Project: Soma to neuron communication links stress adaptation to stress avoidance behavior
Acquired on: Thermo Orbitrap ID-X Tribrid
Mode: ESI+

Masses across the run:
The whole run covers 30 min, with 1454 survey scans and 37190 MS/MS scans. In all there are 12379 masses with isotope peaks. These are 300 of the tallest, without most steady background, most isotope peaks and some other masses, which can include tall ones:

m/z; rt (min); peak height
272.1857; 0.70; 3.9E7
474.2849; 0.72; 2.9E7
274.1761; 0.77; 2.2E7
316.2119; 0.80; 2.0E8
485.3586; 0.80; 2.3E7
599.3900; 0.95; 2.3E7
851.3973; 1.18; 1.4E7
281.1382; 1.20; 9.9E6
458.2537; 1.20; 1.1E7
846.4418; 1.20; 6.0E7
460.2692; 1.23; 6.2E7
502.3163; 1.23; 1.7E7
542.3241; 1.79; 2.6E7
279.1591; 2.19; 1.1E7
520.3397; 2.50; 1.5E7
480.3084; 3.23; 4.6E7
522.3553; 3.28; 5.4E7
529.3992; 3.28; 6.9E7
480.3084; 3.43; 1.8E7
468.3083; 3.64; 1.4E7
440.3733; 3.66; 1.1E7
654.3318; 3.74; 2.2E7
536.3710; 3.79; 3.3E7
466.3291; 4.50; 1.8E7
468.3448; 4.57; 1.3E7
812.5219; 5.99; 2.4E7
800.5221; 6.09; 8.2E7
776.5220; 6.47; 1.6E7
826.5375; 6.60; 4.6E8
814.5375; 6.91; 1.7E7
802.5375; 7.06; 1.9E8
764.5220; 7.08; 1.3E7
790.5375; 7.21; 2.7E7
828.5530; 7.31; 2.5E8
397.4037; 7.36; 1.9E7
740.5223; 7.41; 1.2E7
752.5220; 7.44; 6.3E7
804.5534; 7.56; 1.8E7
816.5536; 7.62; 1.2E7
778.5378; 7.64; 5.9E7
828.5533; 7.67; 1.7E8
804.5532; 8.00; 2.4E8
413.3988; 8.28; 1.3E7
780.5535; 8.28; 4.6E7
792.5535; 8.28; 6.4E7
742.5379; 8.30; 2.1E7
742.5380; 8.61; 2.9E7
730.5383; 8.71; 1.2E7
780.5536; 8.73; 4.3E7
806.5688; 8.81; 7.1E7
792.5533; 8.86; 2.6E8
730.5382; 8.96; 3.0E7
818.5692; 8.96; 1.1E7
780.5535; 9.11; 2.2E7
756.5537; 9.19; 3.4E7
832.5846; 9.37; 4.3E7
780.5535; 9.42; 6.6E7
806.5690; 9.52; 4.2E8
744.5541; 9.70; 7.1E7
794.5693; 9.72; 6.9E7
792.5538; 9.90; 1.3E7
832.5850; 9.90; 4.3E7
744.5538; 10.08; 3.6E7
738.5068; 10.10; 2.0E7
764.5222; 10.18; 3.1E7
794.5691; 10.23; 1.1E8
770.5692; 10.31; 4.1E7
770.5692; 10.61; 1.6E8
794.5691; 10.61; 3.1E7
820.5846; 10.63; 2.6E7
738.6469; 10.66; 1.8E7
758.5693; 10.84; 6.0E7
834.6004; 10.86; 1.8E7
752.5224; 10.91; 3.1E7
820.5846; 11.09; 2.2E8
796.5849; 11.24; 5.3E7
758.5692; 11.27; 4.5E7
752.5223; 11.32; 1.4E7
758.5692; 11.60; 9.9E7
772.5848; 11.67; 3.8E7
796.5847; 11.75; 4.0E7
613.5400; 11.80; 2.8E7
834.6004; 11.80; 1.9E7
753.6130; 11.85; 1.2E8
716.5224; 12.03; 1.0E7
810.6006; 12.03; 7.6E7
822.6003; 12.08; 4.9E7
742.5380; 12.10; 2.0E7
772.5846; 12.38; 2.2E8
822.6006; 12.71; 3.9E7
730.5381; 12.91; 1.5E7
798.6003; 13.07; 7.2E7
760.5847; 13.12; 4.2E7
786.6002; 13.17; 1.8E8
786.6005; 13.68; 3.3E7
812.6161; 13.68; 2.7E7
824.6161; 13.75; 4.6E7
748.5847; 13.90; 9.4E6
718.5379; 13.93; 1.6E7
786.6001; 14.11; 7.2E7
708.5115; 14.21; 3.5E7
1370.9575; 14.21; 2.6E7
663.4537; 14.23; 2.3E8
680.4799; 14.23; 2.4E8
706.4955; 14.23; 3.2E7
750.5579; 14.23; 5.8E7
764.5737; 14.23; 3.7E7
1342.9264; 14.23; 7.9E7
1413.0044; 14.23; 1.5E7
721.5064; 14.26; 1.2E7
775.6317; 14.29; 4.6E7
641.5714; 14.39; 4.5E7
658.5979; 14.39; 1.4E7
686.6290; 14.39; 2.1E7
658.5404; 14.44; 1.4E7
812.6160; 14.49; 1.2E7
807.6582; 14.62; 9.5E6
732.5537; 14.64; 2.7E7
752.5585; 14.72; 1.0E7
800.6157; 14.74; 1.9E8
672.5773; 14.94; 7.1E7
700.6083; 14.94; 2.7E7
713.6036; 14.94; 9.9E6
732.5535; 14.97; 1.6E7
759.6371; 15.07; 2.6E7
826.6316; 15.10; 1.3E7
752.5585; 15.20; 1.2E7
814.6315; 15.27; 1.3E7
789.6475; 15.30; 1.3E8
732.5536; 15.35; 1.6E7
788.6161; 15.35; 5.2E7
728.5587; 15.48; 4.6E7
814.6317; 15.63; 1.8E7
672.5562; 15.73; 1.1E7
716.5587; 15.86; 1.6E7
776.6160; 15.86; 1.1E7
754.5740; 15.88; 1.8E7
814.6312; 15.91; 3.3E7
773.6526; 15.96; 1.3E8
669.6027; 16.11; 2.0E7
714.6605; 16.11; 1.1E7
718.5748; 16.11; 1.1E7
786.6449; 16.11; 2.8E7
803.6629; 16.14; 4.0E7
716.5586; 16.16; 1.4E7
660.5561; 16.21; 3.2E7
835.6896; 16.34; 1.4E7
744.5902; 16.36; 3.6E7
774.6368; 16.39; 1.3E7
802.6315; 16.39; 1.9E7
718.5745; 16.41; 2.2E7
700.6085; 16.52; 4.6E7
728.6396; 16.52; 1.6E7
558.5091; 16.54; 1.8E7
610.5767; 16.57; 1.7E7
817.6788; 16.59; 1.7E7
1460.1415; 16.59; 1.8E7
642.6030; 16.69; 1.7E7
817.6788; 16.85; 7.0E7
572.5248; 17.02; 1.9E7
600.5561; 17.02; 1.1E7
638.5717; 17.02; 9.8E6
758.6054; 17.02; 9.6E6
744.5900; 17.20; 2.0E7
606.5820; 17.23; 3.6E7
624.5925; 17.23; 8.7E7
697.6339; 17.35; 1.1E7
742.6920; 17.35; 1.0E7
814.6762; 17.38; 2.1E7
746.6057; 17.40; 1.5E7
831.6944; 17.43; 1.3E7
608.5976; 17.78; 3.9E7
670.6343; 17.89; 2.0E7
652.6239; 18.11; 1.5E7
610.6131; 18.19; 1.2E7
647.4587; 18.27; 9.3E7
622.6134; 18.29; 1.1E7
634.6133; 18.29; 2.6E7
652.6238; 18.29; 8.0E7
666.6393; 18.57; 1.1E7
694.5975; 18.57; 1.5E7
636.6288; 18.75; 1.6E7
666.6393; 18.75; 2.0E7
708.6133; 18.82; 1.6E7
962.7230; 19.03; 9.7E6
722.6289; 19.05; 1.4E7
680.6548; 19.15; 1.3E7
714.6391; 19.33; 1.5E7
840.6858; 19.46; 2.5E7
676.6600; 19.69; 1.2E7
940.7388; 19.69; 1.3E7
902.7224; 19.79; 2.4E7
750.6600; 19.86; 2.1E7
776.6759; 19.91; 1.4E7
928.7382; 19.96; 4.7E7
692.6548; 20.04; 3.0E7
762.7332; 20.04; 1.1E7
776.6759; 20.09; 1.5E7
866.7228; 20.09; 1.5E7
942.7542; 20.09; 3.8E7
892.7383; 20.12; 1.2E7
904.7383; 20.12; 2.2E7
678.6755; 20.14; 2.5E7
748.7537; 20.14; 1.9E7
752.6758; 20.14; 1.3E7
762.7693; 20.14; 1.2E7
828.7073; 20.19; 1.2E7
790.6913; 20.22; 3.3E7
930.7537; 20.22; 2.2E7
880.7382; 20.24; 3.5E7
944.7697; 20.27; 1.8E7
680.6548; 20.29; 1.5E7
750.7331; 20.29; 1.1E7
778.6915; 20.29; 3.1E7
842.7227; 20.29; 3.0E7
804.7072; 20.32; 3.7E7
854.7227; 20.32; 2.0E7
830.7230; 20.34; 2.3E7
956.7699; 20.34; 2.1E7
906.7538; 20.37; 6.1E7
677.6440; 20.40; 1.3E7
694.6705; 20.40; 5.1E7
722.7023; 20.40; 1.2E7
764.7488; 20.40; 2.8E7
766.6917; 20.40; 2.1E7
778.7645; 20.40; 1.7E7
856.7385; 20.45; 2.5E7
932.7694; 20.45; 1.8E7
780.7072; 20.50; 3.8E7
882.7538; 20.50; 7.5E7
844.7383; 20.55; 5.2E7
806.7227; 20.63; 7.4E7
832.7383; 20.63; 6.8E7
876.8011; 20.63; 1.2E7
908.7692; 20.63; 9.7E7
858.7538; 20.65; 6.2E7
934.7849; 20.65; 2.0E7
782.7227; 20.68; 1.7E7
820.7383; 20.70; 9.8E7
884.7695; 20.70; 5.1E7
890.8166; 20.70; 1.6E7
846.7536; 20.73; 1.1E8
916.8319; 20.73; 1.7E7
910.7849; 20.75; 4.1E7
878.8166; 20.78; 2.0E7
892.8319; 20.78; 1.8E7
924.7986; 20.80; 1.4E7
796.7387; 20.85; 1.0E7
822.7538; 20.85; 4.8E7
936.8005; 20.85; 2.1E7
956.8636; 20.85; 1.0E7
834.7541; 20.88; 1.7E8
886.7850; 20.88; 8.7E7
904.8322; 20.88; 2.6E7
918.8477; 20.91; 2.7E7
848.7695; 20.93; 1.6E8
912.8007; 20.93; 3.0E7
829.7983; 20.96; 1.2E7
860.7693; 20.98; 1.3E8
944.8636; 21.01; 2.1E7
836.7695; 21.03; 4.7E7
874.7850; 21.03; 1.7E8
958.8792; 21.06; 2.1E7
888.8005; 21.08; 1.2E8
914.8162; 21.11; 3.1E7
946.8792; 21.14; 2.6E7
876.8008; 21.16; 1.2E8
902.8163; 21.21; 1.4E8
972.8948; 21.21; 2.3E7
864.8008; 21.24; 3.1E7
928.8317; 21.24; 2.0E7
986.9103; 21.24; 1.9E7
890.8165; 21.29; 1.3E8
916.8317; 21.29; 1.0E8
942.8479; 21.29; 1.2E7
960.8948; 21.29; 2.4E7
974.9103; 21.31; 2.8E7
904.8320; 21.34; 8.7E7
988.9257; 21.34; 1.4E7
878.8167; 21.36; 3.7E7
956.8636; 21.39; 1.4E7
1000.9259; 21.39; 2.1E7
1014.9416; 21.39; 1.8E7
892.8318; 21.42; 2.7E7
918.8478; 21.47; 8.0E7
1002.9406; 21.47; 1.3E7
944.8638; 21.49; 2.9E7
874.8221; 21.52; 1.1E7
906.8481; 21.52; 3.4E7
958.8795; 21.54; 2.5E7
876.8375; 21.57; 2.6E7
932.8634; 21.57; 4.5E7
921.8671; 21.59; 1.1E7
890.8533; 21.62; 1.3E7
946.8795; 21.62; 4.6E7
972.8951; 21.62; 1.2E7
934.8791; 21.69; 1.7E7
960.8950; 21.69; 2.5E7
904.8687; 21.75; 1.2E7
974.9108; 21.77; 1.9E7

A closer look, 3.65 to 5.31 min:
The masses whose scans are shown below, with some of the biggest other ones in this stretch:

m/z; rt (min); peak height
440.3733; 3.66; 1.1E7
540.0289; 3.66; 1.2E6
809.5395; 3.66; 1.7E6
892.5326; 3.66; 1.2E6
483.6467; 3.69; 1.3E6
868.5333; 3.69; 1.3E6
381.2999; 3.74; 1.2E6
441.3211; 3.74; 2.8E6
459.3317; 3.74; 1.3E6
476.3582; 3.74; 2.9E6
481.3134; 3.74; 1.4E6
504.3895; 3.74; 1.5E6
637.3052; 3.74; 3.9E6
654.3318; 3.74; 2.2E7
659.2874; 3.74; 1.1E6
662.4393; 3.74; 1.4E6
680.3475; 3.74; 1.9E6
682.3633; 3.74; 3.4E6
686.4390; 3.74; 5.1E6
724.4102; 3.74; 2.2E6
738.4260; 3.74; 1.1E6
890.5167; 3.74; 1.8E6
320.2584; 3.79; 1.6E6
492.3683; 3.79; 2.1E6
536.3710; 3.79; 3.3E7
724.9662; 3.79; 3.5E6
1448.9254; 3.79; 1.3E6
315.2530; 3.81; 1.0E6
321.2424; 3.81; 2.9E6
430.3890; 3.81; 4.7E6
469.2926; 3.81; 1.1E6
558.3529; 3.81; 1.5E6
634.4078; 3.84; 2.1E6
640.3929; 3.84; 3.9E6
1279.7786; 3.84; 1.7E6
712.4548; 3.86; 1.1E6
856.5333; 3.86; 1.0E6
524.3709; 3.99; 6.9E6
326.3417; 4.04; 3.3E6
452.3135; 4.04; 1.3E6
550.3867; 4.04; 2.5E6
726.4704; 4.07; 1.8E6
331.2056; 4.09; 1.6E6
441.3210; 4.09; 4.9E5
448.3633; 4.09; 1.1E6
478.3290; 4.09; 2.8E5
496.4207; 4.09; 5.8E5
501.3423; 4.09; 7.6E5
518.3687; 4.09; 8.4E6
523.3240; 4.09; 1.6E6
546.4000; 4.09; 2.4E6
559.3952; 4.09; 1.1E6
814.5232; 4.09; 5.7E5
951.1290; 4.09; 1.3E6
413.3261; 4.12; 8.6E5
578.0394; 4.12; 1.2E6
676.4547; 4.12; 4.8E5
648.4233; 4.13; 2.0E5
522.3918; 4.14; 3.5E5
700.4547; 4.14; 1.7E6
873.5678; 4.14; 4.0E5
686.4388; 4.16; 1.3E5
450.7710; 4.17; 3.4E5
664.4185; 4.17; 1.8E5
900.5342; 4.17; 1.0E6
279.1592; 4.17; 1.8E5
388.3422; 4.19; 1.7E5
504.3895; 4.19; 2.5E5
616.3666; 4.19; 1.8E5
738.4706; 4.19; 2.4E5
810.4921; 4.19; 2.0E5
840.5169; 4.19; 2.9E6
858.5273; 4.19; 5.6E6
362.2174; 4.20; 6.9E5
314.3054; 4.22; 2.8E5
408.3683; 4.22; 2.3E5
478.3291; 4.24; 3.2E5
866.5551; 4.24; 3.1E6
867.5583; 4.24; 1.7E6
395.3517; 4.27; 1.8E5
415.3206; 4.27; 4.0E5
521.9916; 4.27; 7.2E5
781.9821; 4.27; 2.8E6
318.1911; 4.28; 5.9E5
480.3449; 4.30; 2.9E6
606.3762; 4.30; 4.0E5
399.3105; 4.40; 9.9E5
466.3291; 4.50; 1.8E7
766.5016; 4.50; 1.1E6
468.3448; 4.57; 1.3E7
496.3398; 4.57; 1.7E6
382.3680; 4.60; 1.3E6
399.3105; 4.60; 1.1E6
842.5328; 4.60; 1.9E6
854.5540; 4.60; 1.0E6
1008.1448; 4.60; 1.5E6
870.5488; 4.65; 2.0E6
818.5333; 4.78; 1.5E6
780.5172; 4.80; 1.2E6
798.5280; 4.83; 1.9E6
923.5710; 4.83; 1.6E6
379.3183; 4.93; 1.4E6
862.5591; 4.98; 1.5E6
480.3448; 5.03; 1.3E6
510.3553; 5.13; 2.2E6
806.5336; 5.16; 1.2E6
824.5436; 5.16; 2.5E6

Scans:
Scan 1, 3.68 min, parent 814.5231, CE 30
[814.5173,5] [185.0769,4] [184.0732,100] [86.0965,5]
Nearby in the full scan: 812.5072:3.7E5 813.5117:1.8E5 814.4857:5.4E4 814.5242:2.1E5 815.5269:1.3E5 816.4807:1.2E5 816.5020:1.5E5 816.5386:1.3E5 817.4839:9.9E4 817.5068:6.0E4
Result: Ion formula probably C43H77NO11P+. Confidence 0.68. Class: Glycerophospholipids.

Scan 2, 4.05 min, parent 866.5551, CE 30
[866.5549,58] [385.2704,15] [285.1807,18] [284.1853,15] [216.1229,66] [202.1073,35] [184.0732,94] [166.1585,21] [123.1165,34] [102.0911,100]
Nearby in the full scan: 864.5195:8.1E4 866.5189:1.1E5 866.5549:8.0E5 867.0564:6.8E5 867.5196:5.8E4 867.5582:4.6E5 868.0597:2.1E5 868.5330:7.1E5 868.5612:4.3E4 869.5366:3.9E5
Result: Likely multiply charged ion. This ion alone may not settle the call. Confidence 0.90.

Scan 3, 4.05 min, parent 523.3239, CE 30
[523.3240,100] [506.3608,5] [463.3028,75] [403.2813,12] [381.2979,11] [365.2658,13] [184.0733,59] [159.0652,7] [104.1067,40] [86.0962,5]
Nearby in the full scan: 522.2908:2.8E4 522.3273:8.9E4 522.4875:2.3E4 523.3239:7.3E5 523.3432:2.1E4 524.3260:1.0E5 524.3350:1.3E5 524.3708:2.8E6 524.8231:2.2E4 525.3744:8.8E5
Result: Mass differences fit C2H4O2 to 463.3028. Low-mass fragments fit 159.0652 C7H11O4+, 104.1067 C5H14NO+, 86.0962 C5H12N+.

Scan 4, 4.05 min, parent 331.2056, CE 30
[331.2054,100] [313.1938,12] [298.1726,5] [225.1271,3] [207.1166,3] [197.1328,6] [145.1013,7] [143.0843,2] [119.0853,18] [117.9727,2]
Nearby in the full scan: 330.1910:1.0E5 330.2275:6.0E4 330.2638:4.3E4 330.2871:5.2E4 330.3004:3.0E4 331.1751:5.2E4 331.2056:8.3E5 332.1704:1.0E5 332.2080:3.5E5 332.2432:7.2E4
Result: Assigned product ions: 313.1938 C24H25+, 119.0853 C9H11+. The ion is C24H27O+. Confidence 0.98. Class: Benzene and substituted derivatives.

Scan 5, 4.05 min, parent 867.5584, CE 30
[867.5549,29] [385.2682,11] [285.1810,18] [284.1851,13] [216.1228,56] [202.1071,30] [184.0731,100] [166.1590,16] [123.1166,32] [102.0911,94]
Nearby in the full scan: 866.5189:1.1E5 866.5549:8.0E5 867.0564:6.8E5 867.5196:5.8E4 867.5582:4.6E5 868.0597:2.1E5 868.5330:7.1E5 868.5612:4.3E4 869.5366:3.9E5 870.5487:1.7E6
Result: Low-mass fragments fit 166.1590 C11H20N+, 123.1166 C9H15+, 102.0911 C5H12NO+. The spectrum may be mixed.

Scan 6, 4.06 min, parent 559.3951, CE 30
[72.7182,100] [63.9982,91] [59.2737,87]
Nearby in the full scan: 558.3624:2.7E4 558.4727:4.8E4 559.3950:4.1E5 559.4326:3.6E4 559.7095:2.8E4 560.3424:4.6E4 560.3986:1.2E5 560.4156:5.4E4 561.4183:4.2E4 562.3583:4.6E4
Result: The ion is C29H55N2O8+. This ion alone may not settle the call. Some main peaks are unassigned, so the spectrum may be mixed.

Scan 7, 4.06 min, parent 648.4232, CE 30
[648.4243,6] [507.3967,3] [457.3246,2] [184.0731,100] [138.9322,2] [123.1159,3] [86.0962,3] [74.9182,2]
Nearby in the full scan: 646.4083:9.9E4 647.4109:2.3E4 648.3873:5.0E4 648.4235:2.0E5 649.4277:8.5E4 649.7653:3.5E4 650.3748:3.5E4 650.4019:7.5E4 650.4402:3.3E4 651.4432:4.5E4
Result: Ion formula probably C33H63NO9P+. This scan alone may not settle the call. Confidence 0.70.

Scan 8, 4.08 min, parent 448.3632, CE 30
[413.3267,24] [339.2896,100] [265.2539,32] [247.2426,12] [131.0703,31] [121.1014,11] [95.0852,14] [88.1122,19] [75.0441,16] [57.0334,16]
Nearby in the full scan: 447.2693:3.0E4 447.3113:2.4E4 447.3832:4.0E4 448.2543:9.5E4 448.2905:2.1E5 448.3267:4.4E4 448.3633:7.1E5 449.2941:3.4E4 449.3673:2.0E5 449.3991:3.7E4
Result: Fragments: 339.2896 C21H39O3+, 131.0703 C6H11O3+, 57.0334 C3H5O+. [M+NH4]+ of C24H46O6; a weak lead is CCCCCCCCC=CCCCCCCCC(=O)OC(CO)COCC(O)CO or something close to it. Confidence 0.51. Class: Glycerolipids.

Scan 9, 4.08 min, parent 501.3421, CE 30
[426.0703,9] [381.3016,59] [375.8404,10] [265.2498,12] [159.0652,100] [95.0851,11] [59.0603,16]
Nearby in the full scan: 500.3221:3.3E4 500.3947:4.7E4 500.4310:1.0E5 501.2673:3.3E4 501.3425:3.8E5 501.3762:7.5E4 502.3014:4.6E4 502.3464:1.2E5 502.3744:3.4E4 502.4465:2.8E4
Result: Ion formula probably C27H49O8+. This scan alone may not settle the call. Confidence 0.70.
Possible structures for C27H48O8 [M+H]+ (probability): 0.17 2,3-diacetyloxypropyl 12-acetyloxyoctadecanoate, CCCCCCC(CCCCCCCCCCC(=O)OCC(COC(C)=O)OC(C)=O)OC(C)=O; 0.83 none of these

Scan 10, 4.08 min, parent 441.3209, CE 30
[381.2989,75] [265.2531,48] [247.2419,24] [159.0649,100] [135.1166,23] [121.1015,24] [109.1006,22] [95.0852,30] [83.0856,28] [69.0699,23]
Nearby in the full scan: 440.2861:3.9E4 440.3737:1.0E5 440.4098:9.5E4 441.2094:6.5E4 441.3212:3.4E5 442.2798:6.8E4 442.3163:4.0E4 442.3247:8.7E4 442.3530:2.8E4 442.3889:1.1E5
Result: Mass differences fit C2H4O2 to 381.2989. Fragment formulas: 381.2989 C23H41O4+, 265.2531 C18H33O+, 159.0649 C7H11O4+, 95.0852 C7H11+. Ion C25H45O6+, likely [M+H]+ of C25H44O6; structure open. Confidence 0.92. Class: Glycerolipids.

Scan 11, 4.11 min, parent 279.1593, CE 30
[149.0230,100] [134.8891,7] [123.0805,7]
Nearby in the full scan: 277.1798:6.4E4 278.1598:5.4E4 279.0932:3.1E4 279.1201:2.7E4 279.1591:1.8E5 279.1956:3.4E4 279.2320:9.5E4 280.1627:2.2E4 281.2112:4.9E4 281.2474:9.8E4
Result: Ion formula probably C16H23O4+. Confidence 0.89. Class: Benzene and substituted derivatives. The spectrum may be mixed.
Possible structures for C16H22O4 [M+H]+ (probability): 0.26 Dibutyl phthalate, CCCCOC(=O)c1ccccc1C(=O)OCCCC; 0.05 Diisobutyl phthalate, CC(C)COC(=O)c1ccccc1C(=O)OCC(C)C; 0.04 Octyl hydrogen phthalate, CCCCCCCCOC(=O)c1ccccc1C(=O)O; 0.65 none of these

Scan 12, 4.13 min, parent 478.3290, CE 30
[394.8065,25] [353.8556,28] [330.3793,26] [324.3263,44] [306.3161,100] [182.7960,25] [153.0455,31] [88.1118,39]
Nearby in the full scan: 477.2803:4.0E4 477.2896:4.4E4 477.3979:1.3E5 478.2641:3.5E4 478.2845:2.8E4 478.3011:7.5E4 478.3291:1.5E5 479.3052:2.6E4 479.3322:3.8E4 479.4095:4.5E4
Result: Ion formula probably C24H49NO6P+.

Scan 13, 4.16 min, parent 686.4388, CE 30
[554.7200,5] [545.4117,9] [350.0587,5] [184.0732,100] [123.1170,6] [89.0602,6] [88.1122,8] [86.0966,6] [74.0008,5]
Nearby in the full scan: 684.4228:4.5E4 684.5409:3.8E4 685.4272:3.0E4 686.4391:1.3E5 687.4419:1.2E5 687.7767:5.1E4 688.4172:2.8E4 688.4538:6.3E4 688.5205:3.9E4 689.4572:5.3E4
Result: Low-mass fragments fit 123.1170 C9H15+, 88.1122 C5H14N+, 86.0966 C5H12N+. Ranked ion formulas (unconfirmed): C41H61NNaO6+ 0.26.

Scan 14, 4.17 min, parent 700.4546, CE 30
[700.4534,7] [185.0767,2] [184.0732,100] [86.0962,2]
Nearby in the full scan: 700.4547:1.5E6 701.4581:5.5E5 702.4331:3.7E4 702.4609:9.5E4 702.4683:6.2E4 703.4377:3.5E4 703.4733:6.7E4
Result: Probably PS 31:2, C37H68NO10P, as [M+H-H2O]+. This scan alone may not settle the call. Confidence 0.77.

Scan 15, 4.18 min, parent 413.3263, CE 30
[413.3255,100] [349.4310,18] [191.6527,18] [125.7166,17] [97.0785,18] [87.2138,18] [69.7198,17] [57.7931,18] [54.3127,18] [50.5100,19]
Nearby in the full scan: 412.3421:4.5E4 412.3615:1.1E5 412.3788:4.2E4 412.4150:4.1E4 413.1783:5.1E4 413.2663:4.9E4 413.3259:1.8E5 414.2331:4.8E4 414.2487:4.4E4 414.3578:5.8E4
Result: Ion formula probably C24H45O5+. This scan alone may not settle the call. Some main peaks are unassigned, so the spectrum may be mixed. The spectrum may be mixed.

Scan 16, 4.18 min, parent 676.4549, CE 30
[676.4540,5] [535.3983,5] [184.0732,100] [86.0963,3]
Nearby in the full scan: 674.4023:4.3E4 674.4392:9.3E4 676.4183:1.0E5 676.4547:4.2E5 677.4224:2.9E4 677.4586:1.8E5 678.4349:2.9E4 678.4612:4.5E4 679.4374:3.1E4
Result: Ion formula probably C35H67NO9P+.

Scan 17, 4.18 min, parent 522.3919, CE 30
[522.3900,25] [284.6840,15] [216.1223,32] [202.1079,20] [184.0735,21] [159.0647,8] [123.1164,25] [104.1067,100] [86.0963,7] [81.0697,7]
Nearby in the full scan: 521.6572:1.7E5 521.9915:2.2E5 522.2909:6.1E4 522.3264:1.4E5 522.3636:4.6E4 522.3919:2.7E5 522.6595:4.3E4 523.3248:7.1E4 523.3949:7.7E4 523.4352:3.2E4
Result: Fragments: 184.0735 C5H15NO4P+, 123.1164 C9H15+, 104.1067 C5H14NO+, 81.0697 C6H9+. Probably LPC O-19:1, C27H56NO6P, as [M+H]+. Confidence 0.70. The spectrum may be mixed.

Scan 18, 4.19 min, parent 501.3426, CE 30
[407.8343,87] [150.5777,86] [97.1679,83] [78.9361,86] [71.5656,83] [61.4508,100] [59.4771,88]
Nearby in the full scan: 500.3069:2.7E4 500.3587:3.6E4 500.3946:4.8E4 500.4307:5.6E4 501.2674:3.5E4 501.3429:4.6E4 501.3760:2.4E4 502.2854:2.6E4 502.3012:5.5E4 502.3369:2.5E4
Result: The ion is C27H49O8+. This scan alone may not settle the call. Some main peaks are unassigned, so the spectrum may be mixed. The spectrum may be mixed.

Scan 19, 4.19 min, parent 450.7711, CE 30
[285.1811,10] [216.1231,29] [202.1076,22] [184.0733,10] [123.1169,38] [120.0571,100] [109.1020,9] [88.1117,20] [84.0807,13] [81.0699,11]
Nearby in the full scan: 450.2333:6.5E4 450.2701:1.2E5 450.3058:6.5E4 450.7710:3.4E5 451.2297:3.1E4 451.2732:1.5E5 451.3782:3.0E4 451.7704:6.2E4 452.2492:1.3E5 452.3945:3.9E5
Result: Low-mass fragments fit 123.1169 C9H15+, 88.1117 C5H14N+, 84.0807 C5H10N+, 81.0699 C6H9+. The spectrum may be mixed.

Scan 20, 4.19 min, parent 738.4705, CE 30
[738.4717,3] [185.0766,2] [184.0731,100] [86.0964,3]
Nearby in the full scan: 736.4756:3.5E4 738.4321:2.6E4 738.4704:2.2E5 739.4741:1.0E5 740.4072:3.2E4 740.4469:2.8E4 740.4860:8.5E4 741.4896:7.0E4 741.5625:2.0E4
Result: Ion formula probably C40H69NO9P+. This ion alone may not settle the call. Confidence 0.53.

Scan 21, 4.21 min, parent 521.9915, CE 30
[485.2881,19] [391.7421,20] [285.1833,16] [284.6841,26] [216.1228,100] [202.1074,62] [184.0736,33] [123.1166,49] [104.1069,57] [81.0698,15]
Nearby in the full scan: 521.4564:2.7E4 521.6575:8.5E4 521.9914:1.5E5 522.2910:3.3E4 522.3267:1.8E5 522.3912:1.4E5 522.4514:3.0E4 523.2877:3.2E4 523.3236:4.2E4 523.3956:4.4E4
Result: Low-mass fragments fit 123.1166 C9H15+, 104.1069 C5H14NO+, 81.0698 C6H9+. The spectrum may be mixed.

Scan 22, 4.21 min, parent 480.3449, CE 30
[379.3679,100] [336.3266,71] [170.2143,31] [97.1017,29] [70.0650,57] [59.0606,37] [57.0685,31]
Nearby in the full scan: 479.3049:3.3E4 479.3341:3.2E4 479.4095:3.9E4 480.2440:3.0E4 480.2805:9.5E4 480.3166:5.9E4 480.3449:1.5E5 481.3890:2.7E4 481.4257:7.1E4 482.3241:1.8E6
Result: The ion is C24H51NO6P+. This scan alone may not settle the call. The spectrum may be mixed.

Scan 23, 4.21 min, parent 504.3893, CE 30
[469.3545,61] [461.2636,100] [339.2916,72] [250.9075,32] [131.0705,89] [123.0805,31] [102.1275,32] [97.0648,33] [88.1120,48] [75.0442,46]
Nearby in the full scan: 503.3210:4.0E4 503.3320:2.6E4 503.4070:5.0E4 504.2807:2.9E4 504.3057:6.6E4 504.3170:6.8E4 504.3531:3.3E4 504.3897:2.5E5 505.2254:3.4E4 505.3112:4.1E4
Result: The ion is C27H54NO7+. Confidence 0.99.

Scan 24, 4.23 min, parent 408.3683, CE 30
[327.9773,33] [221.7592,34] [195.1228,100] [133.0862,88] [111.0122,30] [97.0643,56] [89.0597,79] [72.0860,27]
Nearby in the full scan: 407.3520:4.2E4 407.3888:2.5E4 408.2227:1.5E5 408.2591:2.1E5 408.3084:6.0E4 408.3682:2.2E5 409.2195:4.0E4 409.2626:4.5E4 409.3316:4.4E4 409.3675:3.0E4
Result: Assigned product ions: 195.1228 C8H19O5+, 97.0643 C6H9O+. Ion C22H50NO5+, likely [M+NH4]+ of C22H46O5; structure open. Confidence 0.78. Class: Organooxygen compounds. The spectrum may be mixed.
Possible structures for C22H46O5 [M+NH4]+ (probability): 0.29 2-[2-[2-(2-tetradecoxyethoxy)ethoxy]ethoxy]ethanol, CCCCCCCCCCCCCCOCCOCCOCCOCCO; 0.03 CCCCCCCCCCCCC(C)OCCOCCOCCOCCO (in silico); 0.68 none of these

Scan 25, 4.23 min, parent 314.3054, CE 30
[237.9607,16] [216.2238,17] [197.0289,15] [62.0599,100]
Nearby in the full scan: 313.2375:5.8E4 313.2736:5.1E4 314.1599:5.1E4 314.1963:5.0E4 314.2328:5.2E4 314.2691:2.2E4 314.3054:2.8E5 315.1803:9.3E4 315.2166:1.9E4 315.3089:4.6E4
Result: The ion is C19H40NO2+. Confidence 0.99.

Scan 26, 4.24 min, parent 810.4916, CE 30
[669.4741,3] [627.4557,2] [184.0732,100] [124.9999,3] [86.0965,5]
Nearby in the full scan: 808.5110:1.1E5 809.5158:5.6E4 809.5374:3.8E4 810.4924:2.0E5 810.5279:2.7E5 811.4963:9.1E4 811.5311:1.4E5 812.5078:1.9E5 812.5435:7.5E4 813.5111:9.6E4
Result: Tentatively the lipid PS 37:6;O (C43H72NO11P, [M+H]+). Confidence 0.60. The spectrum may be mixed.

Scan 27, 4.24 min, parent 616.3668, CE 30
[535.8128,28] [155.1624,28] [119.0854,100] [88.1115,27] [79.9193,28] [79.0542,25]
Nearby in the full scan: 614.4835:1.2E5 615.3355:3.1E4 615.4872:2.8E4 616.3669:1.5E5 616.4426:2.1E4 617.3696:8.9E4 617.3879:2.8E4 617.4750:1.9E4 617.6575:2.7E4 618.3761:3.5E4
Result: Low-mass fragments fit 119.0854 C9H11+, 88.1115 C5H14N+, 79.0542 C6H7+.

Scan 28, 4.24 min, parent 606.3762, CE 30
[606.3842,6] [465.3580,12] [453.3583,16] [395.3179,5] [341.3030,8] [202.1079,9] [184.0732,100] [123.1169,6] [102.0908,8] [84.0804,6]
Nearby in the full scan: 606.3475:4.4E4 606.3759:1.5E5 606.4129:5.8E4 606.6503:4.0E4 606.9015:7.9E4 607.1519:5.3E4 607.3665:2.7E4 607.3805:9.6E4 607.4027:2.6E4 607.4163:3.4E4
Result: Ion formula probably C30H57NO9P+. The call may need more than this one scan. Confidence 0.82. The spectrum may be mixed.

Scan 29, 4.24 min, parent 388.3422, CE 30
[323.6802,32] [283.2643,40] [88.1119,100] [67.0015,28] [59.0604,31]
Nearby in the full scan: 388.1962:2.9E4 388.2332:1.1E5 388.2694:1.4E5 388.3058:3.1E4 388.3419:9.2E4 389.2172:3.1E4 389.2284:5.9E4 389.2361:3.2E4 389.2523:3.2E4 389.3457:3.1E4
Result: The ion is C22H46NO4+. This scan alone may not settle the call. Confidence 0.90. The spectrum may be mixed.
Possible structures for C22H45NO4 [M+H]+ (probability): 0.13 2-[bis(2-hydroxyethyl)amino]ethyl hexadecanoate, CCCCCCCCCCCCCCCC(=O)OCCN(CCO)CCO; 0.87 none of these

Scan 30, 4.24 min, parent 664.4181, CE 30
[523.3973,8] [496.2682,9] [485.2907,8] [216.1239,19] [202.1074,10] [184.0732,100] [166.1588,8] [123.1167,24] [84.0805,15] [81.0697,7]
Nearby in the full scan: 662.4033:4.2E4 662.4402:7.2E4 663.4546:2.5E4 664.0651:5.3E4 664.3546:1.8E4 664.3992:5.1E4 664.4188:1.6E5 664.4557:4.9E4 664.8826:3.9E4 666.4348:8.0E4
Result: Ion formula probably C33H63NO10P+. This ion alone may not settle the call. Confidence 0.71. The spectrum may be mixed.

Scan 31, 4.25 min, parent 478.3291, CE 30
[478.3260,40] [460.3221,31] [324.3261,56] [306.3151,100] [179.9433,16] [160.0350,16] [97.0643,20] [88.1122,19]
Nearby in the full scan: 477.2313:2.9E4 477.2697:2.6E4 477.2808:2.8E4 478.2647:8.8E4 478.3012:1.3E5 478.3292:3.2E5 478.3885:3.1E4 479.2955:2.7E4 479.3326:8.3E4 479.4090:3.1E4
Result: Probably LPE O-19:2, C24H48NO6P, as [M+H]+. Confidence 0.84.

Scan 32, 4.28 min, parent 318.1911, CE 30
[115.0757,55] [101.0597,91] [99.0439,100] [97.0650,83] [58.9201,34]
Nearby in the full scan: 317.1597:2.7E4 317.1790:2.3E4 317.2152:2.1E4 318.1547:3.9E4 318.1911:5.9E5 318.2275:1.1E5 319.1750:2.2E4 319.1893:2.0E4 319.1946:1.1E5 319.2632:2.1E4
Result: The ion is C15H28NO6+. This scan alone may not settle the call. Confidence 0.94.

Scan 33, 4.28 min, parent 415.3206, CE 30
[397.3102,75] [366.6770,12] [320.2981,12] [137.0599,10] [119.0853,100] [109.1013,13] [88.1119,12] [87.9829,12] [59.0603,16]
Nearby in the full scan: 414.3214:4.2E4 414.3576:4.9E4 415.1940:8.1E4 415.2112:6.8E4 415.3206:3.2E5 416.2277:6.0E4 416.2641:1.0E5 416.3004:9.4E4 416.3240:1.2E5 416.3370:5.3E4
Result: The ion is C27H43O3+. Confidence 0.98.

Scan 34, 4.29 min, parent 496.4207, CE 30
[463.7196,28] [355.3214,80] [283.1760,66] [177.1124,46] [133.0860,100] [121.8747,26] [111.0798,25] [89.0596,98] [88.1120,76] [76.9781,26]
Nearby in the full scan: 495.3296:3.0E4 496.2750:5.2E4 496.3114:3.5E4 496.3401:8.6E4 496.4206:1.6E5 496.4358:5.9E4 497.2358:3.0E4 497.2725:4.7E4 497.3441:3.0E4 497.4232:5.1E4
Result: Ion formula probably C26H58NO7+. Confidence 0.68. The spectrum may be mixed.

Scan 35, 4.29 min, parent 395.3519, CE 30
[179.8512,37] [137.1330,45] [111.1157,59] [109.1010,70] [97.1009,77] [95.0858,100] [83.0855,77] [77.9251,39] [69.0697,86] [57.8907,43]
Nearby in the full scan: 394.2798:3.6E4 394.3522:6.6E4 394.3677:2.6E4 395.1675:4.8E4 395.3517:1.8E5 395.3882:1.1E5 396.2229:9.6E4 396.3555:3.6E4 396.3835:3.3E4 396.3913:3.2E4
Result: The ion is C25H47O3+. Confidence 0.97.

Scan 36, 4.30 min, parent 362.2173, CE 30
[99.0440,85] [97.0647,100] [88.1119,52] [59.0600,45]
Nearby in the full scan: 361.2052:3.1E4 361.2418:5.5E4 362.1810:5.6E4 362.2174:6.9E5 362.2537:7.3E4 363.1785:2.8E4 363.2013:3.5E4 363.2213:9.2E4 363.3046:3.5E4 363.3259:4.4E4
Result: Ion formula probably C17H32NO7+. This scan alone may not settle the call. Confidence 0.84.

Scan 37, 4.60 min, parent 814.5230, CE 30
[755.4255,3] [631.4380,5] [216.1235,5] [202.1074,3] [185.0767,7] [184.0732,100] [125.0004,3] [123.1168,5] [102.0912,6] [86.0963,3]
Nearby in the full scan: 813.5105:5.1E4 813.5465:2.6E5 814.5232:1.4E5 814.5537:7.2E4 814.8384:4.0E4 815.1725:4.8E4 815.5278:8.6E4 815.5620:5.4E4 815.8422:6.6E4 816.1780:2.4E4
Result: Ion formula probably C43H77NO11P+. Confidence 0.68. Class: Glycerophospholipids. The spectrum may be mixed.

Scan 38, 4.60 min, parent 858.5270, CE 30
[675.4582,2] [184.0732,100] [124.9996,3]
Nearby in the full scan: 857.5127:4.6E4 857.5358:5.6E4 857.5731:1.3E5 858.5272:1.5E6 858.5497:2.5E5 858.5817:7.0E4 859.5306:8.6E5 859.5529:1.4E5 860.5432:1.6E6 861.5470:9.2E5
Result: Ion formula probably C46H78NNaO10P+. This ion alone may not settle the call. Confidence 0.53.

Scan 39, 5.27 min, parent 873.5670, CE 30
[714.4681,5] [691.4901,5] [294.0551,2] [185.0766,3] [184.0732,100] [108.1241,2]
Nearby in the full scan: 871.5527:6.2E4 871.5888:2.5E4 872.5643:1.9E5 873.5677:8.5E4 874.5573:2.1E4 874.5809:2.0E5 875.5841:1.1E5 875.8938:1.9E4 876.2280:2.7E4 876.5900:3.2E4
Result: Ion formula probably C46H83NO12P+. What was isolated is the M+1 isotope of that ion. Confidence 0.70.

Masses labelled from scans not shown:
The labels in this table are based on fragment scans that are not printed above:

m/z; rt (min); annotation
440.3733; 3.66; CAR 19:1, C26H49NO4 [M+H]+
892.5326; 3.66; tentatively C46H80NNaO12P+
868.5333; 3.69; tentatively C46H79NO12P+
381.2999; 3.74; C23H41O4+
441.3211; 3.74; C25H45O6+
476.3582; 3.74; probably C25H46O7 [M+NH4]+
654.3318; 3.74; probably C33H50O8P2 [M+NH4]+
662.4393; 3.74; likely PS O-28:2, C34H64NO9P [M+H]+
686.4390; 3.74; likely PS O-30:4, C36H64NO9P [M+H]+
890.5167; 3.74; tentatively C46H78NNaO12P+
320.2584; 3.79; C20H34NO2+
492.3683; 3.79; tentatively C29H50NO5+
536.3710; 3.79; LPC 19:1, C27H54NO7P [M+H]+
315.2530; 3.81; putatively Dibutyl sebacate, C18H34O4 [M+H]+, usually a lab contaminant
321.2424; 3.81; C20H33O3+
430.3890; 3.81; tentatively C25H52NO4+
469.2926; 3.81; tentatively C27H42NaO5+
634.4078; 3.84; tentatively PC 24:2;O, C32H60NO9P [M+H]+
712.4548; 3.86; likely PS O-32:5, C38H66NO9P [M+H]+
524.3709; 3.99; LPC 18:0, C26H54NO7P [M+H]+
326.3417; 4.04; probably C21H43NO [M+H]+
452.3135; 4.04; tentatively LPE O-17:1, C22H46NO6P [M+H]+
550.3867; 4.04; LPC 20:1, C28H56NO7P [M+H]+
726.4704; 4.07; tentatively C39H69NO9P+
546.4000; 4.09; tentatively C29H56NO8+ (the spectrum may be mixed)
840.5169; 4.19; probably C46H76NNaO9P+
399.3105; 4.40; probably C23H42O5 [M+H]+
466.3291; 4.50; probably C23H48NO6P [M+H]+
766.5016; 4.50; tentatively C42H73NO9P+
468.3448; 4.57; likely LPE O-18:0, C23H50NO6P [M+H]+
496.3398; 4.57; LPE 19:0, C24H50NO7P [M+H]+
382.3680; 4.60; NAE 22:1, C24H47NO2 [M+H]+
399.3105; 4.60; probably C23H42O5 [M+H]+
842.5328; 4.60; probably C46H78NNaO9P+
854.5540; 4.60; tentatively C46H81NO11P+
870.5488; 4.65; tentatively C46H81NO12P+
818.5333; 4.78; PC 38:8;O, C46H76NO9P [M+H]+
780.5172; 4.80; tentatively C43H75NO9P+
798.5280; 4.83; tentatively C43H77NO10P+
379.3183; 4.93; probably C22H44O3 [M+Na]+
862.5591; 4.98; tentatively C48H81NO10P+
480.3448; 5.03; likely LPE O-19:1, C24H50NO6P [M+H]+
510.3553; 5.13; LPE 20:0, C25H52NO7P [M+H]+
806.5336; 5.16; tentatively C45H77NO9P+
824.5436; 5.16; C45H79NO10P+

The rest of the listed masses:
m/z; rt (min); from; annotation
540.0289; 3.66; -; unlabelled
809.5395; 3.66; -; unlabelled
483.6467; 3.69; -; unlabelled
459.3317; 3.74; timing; probably [M+H]+ of the molecule that gives 476.3582 (C25H46O7)
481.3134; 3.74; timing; probably [M+Na]+ of the molecule that gives 476.3582 (C25H46O7)
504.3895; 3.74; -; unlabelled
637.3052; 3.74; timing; probably [M+H]+ of the molecule that gives 654.3318 (C33H50O8P2)
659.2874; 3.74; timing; probably [M+Na]+ of the molecule that gives 654.3318 (C33H50O8P2)
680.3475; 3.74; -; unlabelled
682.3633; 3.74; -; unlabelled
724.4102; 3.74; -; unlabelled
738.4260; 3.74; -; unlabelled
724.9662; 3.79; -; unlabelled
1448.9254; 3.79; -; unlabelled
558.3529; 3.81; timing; probably [M+Na]+ of the molecule that gives 536.3710 (LPC 19:1)
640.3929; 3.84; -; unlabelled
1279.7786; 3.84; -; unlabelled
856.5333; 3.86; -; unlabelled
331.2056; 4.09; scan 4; C24H27O+
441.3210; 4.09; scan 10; probably C25H44O6 [M+H]+
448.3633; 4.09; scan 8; tentatively CCCCCCCCC=CCCCCCCCC(=O)OC(CO)COCC(O)CO or an isomer, C24H46O6 [M+NH4]+
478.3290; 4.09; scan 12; tentatively C24H49NO6P+
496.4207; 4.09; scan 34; tentatively C26H58NO7+ (the spectrum may be mixed)
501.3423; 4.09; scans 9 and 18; tentatively C27H49O8+, which with 523.3240 and 518.3687 fits [M+H]+ of C27H48O8
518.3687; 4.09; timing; probably [M+NH4]+ of the molecule that gives 501.3423 (tentatively C27H48O8)
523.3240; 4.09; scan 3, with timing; probably [M+Na]+ of the molecule that gives 501.3423 (tentatively C27H48O8)
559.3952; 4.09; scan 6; probably C29H55N2O8+ (the spectrum may be mixed)
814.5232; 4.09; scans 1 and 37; tentatively C43H77NO11P+
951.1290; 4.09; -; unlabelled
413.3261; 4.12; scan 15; tentatively C24H45O5+ (the spectrum may be mixed)
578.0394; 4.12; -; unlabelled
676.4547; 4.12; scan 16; tentatively C35H67NO9P+
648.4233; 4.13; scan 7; tentatively C33H63NO9P+
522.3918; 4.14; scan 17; likely LPC O-19:1, C27H56NO6P [M+H]+ (the spectrum may be mixed)
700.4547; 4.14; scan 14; likely PS 31:2, C37H68NO10P [M+H-H2O]+
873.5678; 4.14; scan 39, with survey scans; probably an isotope peak of 872.5629
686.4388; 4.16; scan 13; unlabelled
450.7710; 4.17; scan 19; unlabelled
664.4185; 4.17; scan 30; tentatively C33H63NO10P+ (the spectrum may be mixed)
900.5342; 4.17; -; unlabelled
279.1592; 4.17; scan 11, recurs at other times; tentatively C16H23O4+ (the spectrum may be mixed) (perhaps background, or a peak's tail)
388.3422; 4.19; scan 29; probably C22H46NO4+ (the spectrum may be mixed)
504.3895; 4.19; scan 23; C27H54NO7+
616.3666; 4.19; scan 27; unlabelled
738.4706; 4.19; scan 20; tentatively C40H69NO9P+
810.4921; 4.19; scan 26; tentatively PS 37:6;O, C43H72NO11P [M+H]+ (the spectrum may be mixed)
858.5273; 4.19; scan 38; tentatively C46H78NNaO10P+
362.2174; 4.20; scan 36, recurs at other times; tentatively C17H32NO7+ (perhaps background, or a peak's tail)
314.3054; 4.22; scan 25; C19H40NO2+
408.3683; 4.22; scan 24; probably C22H46O5 [M+NH4]+ (the spectrum may be mixed)
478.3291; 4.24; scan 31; likely LPE O-19:2, C24H48NO6P [M+H]+
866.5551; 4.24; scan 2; probably a multiply charged ion
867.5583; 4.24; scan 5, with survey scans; probably an isotope peak of 866.5551
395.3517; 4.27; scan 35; C25H47O3+
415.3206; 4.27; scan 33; C27H43O3+
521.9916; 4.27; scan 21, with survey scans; probably an isotope peak of 521.6572
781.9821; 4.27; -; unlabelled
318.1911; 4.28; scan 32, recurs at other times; probably C15H28NO6+ (perhaps background, or a peak's tail)
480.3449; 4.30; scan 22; probably C24H51NO6P+ (the spectrum may be mixed)
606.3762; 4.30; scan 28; tentatively C30H57NO9P+ (the spectrum may be mixed)
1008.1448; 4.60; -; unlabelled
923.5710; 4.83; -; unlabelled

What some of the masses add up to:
- At 3.74 min, 3 masses probably come from one molecule, C33H50O8P2: 654.3318 [M+NH4]+, 637.3052 [M+H]+ and 659.2874 [M+Na]+.
- At 3.74 min, 3 masses probably come from one molecule, C25H46O7: 476.3582 [M+NH4]+, 459.3317 [M+H]+ and 481.3134 [M+Na]+.
- At 3.79 min, 2 masses probably come from one molecule, LPC 19:1 (C27H54NO7P): 536.3710 [M+H]+ and 558.3529 [M+Na]+.
- At 4.09 min, 3 masses probably come from one molecule, C27H48O8: 501.3423 [M+H]+, 523.3240 [M+Na]+ and 518.3687 [M+NH4]+.